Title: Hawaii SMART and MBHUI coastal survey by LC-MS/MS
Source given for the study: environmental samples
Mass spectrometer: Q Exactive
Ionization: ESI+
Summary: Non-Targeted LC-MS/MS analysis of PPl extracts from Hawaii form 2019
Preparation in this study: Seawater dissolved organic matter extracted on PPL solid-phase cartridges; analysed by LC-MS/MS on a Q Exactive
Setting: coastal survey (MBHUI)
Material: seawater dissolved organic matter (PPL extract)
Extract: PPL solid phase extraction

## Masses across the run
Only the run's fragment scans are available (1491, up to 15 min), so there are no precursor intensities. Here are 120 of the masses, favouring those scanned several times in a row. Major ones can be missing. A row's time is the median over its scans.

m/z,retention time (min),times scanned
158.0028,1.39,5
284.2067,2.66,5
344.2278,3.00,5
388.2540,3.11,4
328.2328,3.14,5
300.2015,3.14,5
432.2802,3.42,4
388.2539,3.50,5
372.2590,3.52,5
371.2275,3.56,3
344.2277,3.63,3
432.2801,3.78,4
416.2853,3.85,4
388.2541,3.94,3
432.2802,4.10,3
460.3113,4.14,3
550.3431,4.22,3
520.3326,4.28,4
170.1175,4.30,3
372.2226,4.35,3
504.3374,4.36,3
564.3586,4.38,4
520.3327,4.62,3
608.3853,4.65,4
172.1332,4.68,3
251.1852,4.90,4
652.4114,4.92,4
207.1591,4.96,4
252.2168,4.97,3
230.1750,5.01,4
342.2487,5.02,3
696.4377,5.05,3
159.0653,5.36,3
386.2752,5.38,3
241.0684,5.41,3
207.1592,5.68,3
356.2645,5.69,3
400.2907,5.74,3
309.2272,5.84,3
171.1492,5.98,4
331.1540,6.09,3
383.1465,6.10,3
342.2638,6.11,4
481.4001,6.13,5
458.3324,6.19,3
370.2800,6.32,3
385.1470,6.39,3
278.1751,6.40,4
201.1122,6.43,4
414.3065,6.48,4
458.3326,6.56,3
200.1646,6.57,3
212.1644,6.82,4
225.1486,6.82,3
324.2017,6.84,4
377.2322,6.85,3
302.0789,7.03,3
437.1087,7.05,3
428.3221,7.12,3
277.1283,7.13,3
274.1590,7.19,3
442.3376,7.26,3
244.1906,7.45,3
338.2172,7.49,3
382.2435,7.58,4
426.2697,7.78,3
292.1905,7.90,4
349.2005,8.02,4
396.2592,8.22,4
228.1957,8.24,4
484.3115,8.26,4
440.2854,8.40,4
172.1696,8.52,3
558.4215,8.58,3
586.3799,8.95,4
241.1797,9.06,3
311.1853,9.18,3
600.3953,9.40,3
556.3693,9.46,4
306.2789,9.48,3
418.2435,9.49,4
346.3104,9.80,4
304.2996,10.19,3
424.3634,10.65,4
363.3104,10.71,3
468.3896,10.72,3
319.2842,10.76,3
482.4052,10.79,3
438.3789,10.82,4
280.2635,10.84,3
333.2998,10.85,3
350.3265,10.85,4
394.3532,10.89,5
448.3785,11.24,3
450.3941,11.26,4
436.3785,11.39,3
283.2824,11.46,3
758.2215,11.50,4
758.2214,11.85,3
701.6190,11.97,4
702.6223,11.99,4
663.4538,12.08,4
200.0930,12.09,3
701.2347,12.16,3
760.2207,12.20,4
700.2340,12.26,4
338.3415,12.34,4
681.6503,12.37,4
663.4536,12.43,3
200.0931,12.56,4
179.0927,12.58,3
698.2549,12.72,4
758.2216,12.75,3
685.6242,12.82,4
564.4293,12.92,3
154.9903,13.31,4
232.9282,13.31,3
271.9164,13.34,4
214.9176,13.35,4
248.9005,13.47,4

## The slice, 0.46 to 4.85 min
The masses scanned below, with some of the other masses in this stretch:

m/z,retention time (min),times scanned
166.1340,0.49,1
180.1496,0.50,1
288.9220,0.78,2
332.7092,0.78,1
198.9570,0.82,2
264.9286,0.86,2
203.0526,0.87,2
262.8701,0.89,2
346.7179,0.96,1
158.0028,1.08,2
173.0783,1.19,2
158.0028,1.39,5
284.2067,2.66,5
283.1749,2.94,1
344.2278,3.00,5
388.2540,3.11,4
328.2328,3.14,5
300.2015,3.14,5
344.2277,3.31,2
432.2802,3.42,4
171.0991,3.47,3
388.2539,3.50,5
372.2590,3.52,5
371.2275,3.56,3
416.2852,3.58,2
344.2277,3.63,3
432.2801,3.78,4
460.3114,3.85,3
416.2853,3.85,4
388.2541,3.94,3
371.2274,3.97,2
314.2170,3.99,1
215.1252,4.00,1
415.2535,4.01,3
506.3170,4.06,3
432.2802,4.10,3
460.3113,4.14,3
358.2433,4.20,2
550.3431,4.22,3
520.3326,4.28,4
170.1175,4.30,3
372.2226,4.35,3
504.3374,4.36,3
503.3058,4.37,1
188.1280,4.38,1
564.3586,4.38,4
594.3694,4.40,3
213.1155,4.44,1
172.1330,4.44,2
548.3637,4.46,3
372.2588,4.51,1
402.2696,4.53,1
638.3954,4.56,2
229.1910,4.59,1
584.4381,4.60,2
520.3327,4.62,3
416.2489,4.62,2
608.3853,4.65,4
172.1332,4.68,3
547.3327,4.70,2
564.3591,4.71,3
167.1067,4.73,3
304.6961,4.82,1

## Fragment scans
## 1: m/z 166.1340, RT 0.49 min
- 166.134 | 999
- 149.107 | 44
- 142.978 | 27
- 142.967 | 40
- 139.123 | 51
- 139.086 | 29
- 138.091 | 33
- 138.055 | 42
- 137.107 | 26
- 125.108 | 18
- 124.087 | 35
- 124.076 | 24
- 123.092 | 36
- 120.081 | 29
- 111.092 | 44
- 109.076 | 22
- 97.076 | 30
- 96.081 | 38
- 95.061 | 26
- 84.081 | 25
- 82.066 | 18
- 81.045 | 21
Tentative composition C9H16N3+. Confidence 0.86.
Fragment ions: 166.134: C9H16N3+ precursor | 149.107: C9H13N2+ loss of NH3 | 139.123: C8H15N2+ loss of HCN | 137.107: C8H13N2+ loss of CH3N | 125.108: C7H13N2+ loss of C2H3N | 124.087: C6H10N3+ loss of C3H6 | 123.092: C7H11N2+ loss of C2H5N | 120.081: C8H10N+ loss of CH6N2 | 111.092: C6H11N2+ loss of C3H5N | 109.076: C6H9N2+ loss of C3H7N | 97.076: C5H9N2+ loss of C4H7N | 96.081: C6H10N+ loss of C3H6N2 | 95.061: C5H7N2+ loss of C4H9N | 84.081: C5H10N+ loss of C4H6N2 | 82.066: C5H8N+ loss of C4H8N2 | 81.045: C4H5N2+ loss of C5H11N

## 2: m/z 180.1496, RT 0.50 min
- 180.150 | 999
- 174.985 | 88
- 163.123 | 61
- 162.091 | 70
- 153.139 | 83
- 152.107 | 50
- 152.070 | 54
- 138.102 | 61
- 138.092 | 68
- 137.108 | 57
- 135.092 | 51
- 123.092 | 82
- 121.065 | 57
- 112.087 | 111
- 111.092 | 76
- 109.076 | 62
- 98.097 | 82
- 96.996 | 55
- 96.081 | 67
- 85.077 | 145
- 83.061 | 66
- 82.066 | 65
Tentative composition C10H18N3+. Confidence 0.65.
Fragment ions: 180.150: C10H18N3+ precursor | 163.123: C10H15N2+ loss of NH3 | 153.139: C9H17N2+ loss of HCN | 138.102: C7H12N3+ loss of C3H6 | 137.108: C8H13N2+ loss of C2H5N | 135.092: C8H11N2+ loss of C2H7N | 123.092: C7H11N2+ loss of C3H7N | 112.087: C5H10N3+ loss of C5H8 | 111.092: C6H11N2+ loss of C4H7N | 109.076: C6H9N2+ loss of C4H9N | 98.097: C6H12N+ loss of C4H6N2 | 96.081: C6H10N+ loss of C4H8N2 | 85.077: C4H9N2+ loss of C6H9N | 83.061: C4H7N2+ loss of C6H11N | 82.066: C5H8N+ loss of C5H10N2

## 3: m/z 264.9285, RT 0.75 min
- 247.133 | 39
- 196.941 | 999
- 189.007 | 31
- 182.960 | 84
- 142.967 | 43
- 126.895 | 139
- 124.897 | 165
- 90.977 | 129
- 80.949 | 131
Likely inorganic or metal-containing ion. Confidence 0.80.

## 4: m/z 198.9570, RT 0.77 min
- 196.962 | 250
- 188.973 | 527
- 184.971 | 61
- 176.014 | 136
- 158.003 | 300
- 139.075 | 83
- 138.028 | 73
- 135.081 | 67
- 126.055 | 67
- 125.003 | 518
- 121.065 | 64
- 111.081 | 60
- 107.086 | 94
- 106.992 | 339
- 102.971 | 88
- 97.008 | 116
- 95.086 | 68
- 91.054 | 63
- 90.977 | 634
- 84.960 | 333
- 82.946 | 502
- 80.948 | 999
Likely inorganic or metal-containing ion. This scan alone may not settle the call. Confidence 0.78.

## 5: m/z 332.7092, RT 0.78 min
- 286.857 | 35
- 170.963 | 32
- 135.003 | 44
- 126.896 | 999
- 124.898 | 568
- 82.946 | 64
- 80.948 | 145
Likely inorganic or metal-containing ion. Confidence 0.80.

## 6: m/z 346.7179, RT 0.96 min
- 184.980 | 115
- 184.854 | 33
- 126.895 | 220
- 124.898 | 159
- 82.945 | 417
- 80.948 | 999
Likely inorganic or metal-containing ion. Confidence 0.80.

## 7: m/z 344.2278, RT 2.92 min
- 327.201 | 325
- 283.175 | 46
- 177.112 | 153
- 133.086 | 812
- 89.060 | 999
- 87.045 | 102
Best structure, with high confidence: heptaethylene glycol, OCCOCCOCCOCCOCCOCCOCCO (C14H30O8, [M+NH4]+). Confidence 0.96. Likely class: Organooxygen compounds.
Ranked candidates for C14H30O8 [M+NH4]+: heptaethylene glycol, OCCOCCOCCOCCOCCOCCOCCO (0.96) | not listed (0.04)
Fragment ions: 177.112: C8H17O4+ (*CCOCCOCCOCCO) | 133.086: C6H13O3+ (*CCOCCOCCO) | 89.060: C4H9O2+ (*CCOCCO) | 87.045: C4H7O2+

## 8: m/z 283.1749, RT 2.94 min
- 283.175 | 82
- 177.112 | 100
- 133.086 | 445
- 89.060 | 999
Putatively Hexaethylene glycol (C12H26O7, [M+H]+): C(CO)OCCOCCOCCOCCOCCO.
Fragment ions: 283.175: C12H27O7+ precursor | 177.112: C8H17O4+ (*CCOCCOCCOCCO) | 133.086: C6H13O3+ (*CCOCCOCCO) | 89.060: C4H9O2+ (*CCOCCO)

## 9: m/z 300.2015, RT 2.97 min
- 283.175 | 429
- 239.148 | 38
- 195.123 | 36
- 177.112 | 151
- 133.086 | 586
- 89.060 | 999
Best structure, with high confidence: Hexaethylene glycol, OCCOCCOCCOCCOCCOCCO (C12H26O7, [M+NH4]+). Confidence 0.95. Likely class: Organooxygen compounds.
Ranked candidates for C12H26O7 [M+NH4]+: Hexaethylene glycol, OCCOCCOCCOCCOCCOCCO (0.95) | not listed (0.05)
Fragment ions: 283.175: C12H27O7+ loss of NH3 | 133.086: C6H13O3+ (*CCOCCOCCO) | 89.060: C4H9O2+ (*CCOCCO)

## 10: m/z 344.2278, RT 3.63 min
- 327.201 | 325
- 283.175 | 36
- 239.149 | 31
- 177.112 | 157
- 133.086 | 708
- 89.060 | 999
Best structure, with high confidence: heptaethylene glycol, OCCOCCOCCOCCOCCOCCOCCO (C14H30O8, [M+NH4]+). Confidence 0.96. Likely class: Organooxygen compounds.
Ranked candidates for C14H30O8 [M+NH4]+: heptaethylene glycol, OCCOCCOCCOCCOCCOCCOCCO (0.96) | not listed (0.04)
Fragment ions: 177.112: C8H17O4+ (*CCOCCOCCOCCO) | 133.086: C6H13O3+ (*CCOCCOCCO) | 89.060: C4H9O2+ (*CCOCCO)

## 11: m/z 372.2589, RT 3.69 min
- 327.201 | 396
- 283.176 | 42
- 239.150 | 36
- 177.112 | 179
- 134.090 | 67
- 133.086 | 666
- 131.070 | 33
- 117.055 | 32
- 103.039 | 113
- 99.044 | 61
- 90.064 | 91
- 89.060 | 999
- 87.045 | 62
Ion C16H38NO8+, likely [M+NH4]+ of C16H34O8; structure open. Confidence 0.86. Likely class: Organooxygen compounds.
Fragment ions: 283.176: C12H27O7+ loss of C4H11NO | 177.112: C8H17O4+ | 133.086: C6H13O3+ | 103.039: C4H7O3+ | 99.044: C5H7O2+ | 89.060: C4H9O2+ | 87.045: C4H7O2+

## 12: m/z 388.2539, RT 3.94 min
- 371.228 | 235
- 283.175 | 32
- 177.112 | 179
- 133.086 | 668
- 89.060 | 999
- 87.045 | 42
Best structure, with high confidence: Octaethylene glycol, OCCOCCOCCOCCOCCOCCOCCOCCO (C16H34O9, [M+NH4]+). Confidence 0.91. Likely class: Organooxygen compounds.
Ranked candidates for C16H34O9 [M+NH4]+: Octaethylene glycol, OCCOCCOCCOCCOCCOCCOCCOCCO (0.91) | not listed (0.09)
Fragment ions: 371.228: C16H35O9+ loss of NH3 | 177.112: C8H17O4+ (*CCOCCOCCOCCO) | 133.086: C6H13O3+ (*CCOCCOCCO) | 89.060: C4H9O2+ (*CCOCCO) | 87.045: C4H7O2+

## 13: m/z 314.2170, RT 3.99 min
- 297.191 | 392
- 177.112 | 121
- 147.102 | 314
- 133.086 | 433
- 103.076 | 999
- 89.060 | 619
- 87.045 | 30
Likely hexaethylene glycol monomethyl ether, COCCOCCOCCOCCOCCOCCO (C13H28O7, [M+NH4]+). Confidence 0.80. Likely class: Organooxygen compounds.
Ranked candidates for C13H28O7 [M+NH4]+: hexaethylene glycol monomethyl ether, COCCOCCOCCOCCOCCOCCO (0.80) | not listed (0.20)
Fragment ions: 297.191: C13H29O7+ loss of NH3 | 147.102: C7H15O3+ (*CCOCCOCCOC) | 133.086: C6H13O3+ | 103.076: C5H11O2+ (*CCOCCOC) | 89.060: C4H9O2+

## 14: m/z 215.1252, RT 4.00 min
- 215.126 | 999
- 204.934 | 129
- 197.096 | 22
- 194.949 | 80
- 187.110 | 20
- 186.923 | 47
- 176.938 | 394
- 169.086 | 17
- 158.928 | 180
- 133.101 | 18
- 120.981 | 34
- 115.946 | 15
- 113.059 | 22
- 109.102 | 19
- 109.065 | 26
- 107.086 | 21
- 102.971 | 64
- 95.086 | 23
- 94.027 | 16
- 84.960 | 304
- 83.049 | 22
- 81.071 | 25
Likely inorganic or metal-containing ion. Confidence 0.80.

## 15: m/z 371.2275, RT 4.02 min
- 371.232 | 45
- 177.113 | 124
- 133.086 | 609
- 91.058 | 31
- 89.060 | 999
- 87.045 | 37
Appears at about the same time as scan 12, and the two masses fit one molecule, C16H34O9, as [M+NH4]+ there and [M+H]+ here. Best structure, with high confidence: Octaethylene glycol, OCCOCCOCCOCCOCCOCCOCCOCCO (C16H34O9, [M+H]+). Confidence 0.92.
Ranked candidates for C16H34O9 [M+H]+: Octaethylene glycol, OCCOCCOCCOCCOCCOCCOCCOCCO (0.92) | not listed (0.08)
Fragment ions: 371.232: C16H35O9+ precursor | 177.113: C8H17O4+ (*CCOCCOCCOCCO) | 133.086: C6H13O3+ (*CCOCCOCCO) | 89.060: C4H9O2+ (*CCOCCO)

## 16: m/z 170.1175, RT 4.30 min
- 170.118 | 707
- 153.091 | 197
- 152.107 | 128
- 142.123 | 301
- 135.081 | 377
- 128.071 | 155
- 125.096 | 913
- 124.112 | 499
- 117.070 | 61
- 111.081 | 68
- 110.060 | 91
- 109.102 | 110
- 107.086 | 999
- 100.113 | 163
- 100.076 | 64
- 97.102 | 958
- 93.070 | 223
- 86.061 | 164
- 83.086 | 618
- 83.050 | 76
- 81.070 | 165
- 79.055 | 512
Ion formula C9H16NO2+; adduct and structure open. Confidence 1.00.
Ranked candidates for C9H17NO3 [M+H-H2O]+: 9-amino-9-oxononanoic acid, NC(=O)CCCCCCCC(=O)O (0.10) | not listed (0.90)
Fragment ions: 170.118: C9H16NO2+ precursor | 153.091: C9H13O2+ loss of NH3 | 152.107: C9H14NO+ loss of H2O | 142.123: C8H16NO+ loss of CO | 135.081: C9H11O+ loss of H2O + NH3 | 128.071: C6H10NO2+ loss of C3H6 | 125.096: C8H13O+ loss of CH3NO | 124.112: C8H14N+ loss of CH2O2 | 117.070: C9H9+ loss of 2 H2O + NH3 | 111.081: C7H11O+ loss of C2H5NO | 110.060: C6H8NO+ loss of C3H8O | 109.102: C8H13+ loss of CH3NO2 | 107.086: C8H11+ loss of CH5NO2 | 100.113: C6H14N+ loss of C3H2O2 | 100.076: C5H10NO+ loss of C4H6O | 97.102: C7H13+ loss of C2H3NO2 | 93.070: C7H9+ loss of C2H7NO2 | 86.061: C4H8NO+ loss of C5H8O | 83.086: C6H11+ loss of C3H5NO2 | 83.050: C5H7O+ loss of C4H9NO | 81.070: C6H9+ loss of C3H7NO2 | 79.055: C6H7+ loss of C3H9NO2

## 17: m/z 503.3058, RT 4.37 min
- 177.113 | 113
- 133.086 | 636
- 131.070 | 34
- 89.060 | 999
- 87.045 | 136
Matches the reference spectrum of undecaethylene glycol. Formula C22H46O12, ion [M+H]+, structure C(O)COCCOCCOCCOCCOCCOCCOCCOCCOCCOCCO. Class: Organic oxygen compounds > Organooxygen compounds.
Fragment ions: 177.113: C8H17O4+ (*CCOCCOCCOCCO) | 133.086: C6H13O3+ (*CCOCCOCCO) | 131.070: C6H11O3+ | 89.060: C4H9O2+ (*CCOCCO) | 87.045: C4H7O2+

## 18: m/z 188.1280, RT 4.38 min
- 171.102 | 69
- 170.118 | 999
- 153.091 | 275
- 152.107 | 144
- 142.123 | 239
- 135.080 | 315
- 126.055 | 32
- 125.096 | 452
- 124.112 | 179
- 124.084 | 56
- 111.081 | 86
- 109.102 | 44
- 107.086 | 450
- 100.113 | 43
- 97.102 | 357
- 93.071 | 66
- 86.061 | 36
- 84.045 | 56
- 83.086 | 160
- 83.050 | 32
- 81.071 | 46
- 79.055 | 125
[M+H]+ of C9H17NO3; best candidate, uncertain: 9-amino-9-oxononanoic acid, NC(=O)CCCCCCCC(=O)O. Confidence 0.53. Likely class: Fatty Acyls.
Ranked candidates for C9H17NO3 [M+H]+: 9-amino-9-oxononanoic acid, NC(=O)CCCCCCCC(=O)O (0.53) | 8-amino-7-oxononanoic acid, CC(N)C(=O)CCCCCC(=O)O (0.07) | 8-amino-2-methyl-8-oxooctanoic acid, CC(CCCCCC(N)=O)C(=O)O (0.05) | not listed (0.35)
Fragment ions: 171.102: C9H15O3+ loss of NH3 | 170.118: C9H16NO2+ loss of H2O | 153.091: C9H13O2+ loss of H2O + NH3 | 152.107: C9H14NO+ loss of 2 H2O | 142.123: C8H16NO+ loss of CH2O2 | 135.080: C9H11O+ loss of 2 H2O + NH3 | 125.096: C8H13O+ loss of CH5NO2 | 124.112: C8H14N+ loss of CH2O2 + H2O | 111.081: C7H11O+ loss of C2H7NO2 | 109.102: C8H13+ loss of CH5NO3 | 107.086: C8H11+ | 100.113: C6H14N+ loss of C3H4O3 | 97.102: C7H13+ loss of C2H5NO3 | 93.071: C7H9+ | 84.045: C4H6NO+ | 83.086: C6H11+ | 81.071: C6H9+ | 79.055: C6H7+

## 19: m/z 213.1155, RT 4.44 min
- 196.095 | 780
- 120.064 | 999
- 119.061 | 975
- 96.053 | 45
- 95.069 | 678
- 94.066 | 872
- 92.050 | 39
By mass alone: 119.061 C7H7N2+, 94.066 C6H8N+. Formula: undetermined. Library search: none.

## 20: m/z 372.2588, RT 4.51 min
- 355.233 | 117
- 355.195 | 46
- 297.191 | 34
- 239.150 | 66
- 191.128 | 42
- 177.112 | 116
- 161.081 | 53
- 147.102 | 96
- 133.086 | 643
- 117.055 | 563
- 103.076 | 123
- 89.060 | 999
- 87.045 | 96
Ion C16H38NO8+, likely [M+NH4]+ of C16H34O8; structure open. Confidence 0.90.
Fragment ions: 355.233: C16H35O8+ loss of NH3 | 239.150: C10H23O6+ | 191.128: C9H19O4+ | 161.081: C7H13O4+ | 147.102: C7H15O3+ | 133.086: C6H13O3+ | 117.055: C5H9O3+ | 103.076: C5H11O2+ | 89.060: C4H9O2+ | 87.045: C4H7O2+

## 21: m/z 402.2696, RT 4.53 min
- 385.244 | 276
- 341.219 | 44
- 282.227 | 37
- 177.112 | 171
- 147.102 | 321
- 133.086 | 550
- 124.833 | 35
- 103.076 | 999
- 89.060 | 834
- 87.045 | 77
Likely COCCOCCOCCOCCOCCOCCOCCOCCO (C17H36O9, [M+NH4]+). Confidence 0.77.
Ranked candidates for C17H36O9 [M+NH4]+: COCCOCCOCCOCCOCCOCCOCCOCCO (0.77) | not listed (0.23)
Fragment ions: 385.244: C17H37O9+ loss of NH3 | 341.219: C15H33O8+ loss of C2H7NO | 177.112: C8H17O4+ | 147.102: C7H15O3+ (*CCOCCOCCOC) | 133.086: C6H13O3+ | 103.076: C5H11O2+ (*CCOCCOC) | 89.060: C4H9O2+ | 87.045: C4H7O2+

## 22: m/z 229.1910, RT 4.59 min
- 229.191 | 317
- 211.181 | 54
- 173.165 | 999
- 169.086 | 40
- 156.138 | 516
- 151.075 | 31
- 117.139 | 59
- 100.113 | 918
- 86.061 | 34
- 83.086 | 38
Likely N-[6-(propanoylamino)hexyl]propanamide, CCC(=O)NCCCCCCNC(=O)CC (C12H24N2O2, [M+H]+). Confidence 0.74.
Ranked candidates for C12H24N2O2 [M+H]+: N-[6-(propanoylamino)hexyl]propanamide, CCC(=O)NCCCCCCNC(=O)CC (0.74) | not listed (0.26)
Fragment ions: 229.191: C12H25N2O2+ precursor | 211.181: C12H23N2O+ loss of H2O | 173.165: C9H21N2O+ (*NCCCCCCNC(=O)CC) | 156.138: C9H18NO+ (*CCCCCCNC(=O)CC) | 117.139: C6H17N2+ | 100.113: C6H14N+

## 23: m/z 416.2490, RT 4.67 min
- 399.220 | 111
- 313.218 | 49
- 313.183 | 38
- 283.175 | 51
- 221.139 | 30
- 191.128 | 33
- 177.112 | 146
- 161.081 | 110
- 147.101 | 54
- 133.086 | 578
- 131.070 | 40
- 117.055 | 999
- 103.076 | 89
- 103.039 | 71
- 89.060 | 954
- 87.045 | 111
[M+NH4]+ of C17H34O10; a weak lead is COC(=O)COCCOCCOCCOCCOCCOCCOCCO or something close to it. Confidence 0.52. Likely class: Carboxylic acids and derivatives.
Ranked candidates for C17H34O10 [M+NH4]+: COC(=O)COCCOCCOCCOCCOCCOCCOCCO (0.38) | not listed (0.62)
Fragment ions: 177.112: C8H17O4+ | 161.081: C7H13O4+ | 147.101: C7H15O3+ | 133.086: C6H13O3+ | 117.055: C5H9O3+ | 103.076: C5H11O2+ | 103.039: C4H7O3+ | 89.060: C4H9O2+ | 87.045: C4H7O2+

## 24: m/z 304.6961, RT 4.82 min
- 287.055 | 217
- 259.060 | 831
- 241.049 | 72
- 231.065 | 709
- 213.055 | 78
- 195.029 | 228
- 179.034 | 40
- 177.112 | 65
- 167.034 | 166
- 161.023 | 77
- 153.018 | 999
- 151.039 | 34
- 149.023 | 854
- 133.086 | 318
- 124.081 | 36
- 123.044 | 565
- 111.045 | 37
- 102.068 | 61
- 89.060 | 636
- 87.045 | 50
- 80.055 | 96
By mass alone: 89.060 C4H9O2+, 87.045 C4H7O2+. Formula: undetermined. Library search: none.

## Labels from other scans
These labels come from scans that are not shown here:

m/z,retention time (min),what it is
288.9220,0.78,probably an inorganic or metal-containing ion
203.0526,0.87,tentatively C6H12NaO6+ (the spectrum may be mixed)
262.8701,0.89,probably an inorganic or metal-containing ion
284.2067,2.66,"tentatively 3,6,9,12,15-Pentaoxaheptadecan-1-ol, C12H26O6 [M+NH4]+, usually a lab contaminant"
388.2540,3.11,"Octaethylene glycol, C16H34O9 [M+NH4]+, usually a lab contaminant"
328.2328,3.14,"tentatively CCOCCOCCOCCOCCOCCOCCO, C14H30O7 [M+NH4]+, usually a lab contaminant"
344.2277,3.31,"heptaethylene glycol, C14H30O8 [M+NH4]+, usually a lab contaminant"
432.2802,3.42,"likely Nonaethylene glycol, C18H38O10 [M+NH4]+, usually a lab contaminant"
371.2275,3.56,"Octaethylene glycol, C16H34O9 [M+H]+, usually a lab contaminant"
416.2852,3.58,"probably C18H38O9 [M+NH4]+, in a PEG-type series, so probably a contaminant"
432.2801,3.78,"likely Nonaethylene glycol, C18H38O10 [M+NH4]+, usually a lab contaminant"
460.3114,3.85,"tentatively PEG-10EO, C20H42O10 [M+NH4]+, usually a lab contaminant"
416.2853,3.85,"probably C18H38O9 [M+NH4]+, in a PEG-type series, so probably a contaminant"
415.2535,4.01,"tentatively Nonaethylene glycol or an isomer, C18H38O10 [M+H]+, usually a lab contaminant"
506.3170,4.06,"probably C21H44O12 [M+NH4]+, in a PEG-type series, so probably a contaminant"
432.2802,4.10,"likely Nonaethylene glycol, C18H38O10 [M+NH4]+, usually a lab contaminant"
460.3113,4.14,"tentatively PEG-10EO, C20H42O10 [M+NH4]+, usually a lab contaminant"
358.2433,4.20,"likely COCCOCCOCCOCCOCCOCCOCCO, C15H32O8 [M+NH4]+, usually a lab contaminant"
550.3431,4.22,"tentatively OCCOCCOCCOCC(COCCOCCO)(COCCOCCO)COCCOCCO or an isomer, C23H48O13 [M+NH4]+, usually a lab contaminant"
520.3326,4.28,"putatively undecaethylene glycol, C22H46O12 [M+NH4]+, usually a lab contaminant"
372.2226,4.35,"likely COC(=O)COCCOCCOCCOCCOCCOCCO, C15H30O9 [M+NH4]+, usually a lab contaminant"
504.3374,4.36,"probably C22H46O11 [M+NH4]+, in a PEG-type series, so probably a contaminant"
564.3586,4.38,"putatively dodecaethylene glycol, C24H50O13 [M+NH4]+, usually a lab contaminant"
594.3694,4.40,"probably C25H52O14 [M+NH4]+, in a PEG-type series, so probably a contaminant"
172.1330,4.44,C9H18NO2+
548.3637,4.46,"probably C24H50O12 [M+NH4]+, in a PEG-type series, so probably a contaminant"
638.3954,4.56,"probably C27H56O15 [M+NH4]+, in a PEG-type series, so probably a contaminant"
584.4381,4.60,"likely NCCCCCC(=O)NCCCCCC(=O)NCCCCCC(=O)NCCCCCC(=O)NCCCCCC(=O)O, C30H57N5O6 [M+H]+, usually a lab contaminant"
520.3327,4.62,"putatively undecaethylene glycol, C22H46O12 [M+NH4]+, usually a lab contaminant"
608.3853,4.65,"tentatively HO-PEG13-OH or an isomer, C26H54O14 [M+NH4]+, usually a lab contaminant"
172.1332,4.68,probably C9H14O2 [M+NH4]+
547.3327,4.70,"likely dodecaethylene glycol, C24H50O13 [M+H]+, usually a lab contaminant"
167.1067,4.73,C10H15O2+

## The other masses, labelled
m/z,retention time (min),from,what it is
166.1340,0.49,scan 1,tentatively C9H16N3+
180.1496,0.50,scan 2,tentatively C10H18N3+
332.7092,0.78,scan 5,probably an inorganic or metal-containing ion
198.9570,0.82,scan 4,probably an inorganic or metal-containing ion
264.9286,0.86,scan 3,probably an inorganic or metal-containing ion
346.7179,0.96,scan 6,probably an inorganic or metal-containing ion
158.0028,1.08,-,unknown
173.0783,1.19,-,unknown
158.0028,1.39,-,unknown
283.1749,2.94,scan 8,"putatively Hexaethylene glycol, C12H26O7 [M+H]+, usually a lab contaminant"
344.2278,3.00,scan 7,"heptaethylene glycol, C14H30O8 [M+NH4]+, usually a lab contaminant"
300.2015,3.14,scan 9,"Hexaethylene glycol, C12H26O7 [M+NH4]+, usually a lab contaminant"
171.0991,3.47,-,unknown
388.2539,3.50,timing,"probably [M+NH4]+ of the molecule that gives 371.2275 (Octaethylene glycol), usually a lab contaminant"
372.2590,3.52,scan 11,"probably C16H34O8 [M+NH4]+, in a PEG-type series, so probably a contaminant"
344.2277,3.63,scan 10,"heptaethylene glycol, C14H30O8 [M+NH4]+, usually a lab contaminant"
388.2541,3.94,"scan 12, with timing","probably [M+NH4]+ of the molecule that gives 371.2274 (Octaethylene glycol), usually a lab contaminant"
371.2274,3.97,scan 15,"Octaethylene glycol, C16H34O9 [M+H]+, usually a lab contaminant"
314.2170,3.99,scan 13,"likely hexaethylene glycol monomethyl ether, C13H28O7 [M+NH4]+, usually a lab contaminant"
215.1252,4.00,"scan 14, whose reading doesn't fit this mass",unknown
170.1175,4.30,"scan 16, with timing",probably [M+H-H2O]+ of the molecule that gives 188.1280 (tentatively 9-amino-9-oxononanoic acid)
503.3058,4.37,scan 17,"putatively undecaethylene glycol, C22H46O12 [M+H]+, usually a lab contaminant"
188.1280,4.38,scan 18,"tentatively 9-amino-9-oxononanoic acid, C9H17NO3 [M+H]+"
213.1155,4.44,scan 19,unknown
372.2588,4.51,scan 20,probably C16H34O8 [M+NH4]+
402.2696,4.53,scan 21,"likely COCCOCCOCCOCCOCCOCCOCCOCCO, C17H36O9 [M+NH4]+, usually a lab contaminant"
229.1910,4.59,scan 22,"likely N-[6-(propanoylamino)hexyl]propanamide, C12H24N2O2 [M+H]+"
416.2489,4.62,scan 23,"tentatively COC(=O)COCCOCCOCCOCCOCCOCCOCCO or an isomer, C17H34O10 [M+NH4]+, usually a lab contaminant"
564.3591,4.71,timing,"probably [M+NH4]+ of the molecule that gives 547.3327 (likely dodecaethylene glycol), usually a lab contaminant"
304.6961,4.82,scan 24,unknown

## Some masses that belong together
- At 3.56 min, 2 masses probably come from one molecule, Octaethylene glycol (C16H34O9), usually a lab contaminant: 371.2275 [M+H]+ and 388.2539 [M+NH4]+.
- At 3.97 min, 2 masses probably come from one molecule, Octaethylene glycol (C16H34O9), usually a lab contaminant: 371.2274 [M+H]+ and 388.2541 [M+NH4]+.
- At 4.38 min, 2 masses probably come from one molecule, tentatively 9-amino-9-oxononanoic acid (C9H17NO3): 188.1280 [M+H]+ and 170.1175 [M+H-H2O]+.
- At 4.70 min, 2 masses probably come from one molecule, likely dodecaethylene glycol (C24H50O13), usually a lab contaminant: 547.3327 [M+H]+ and 564.3591 [M+NH4]+.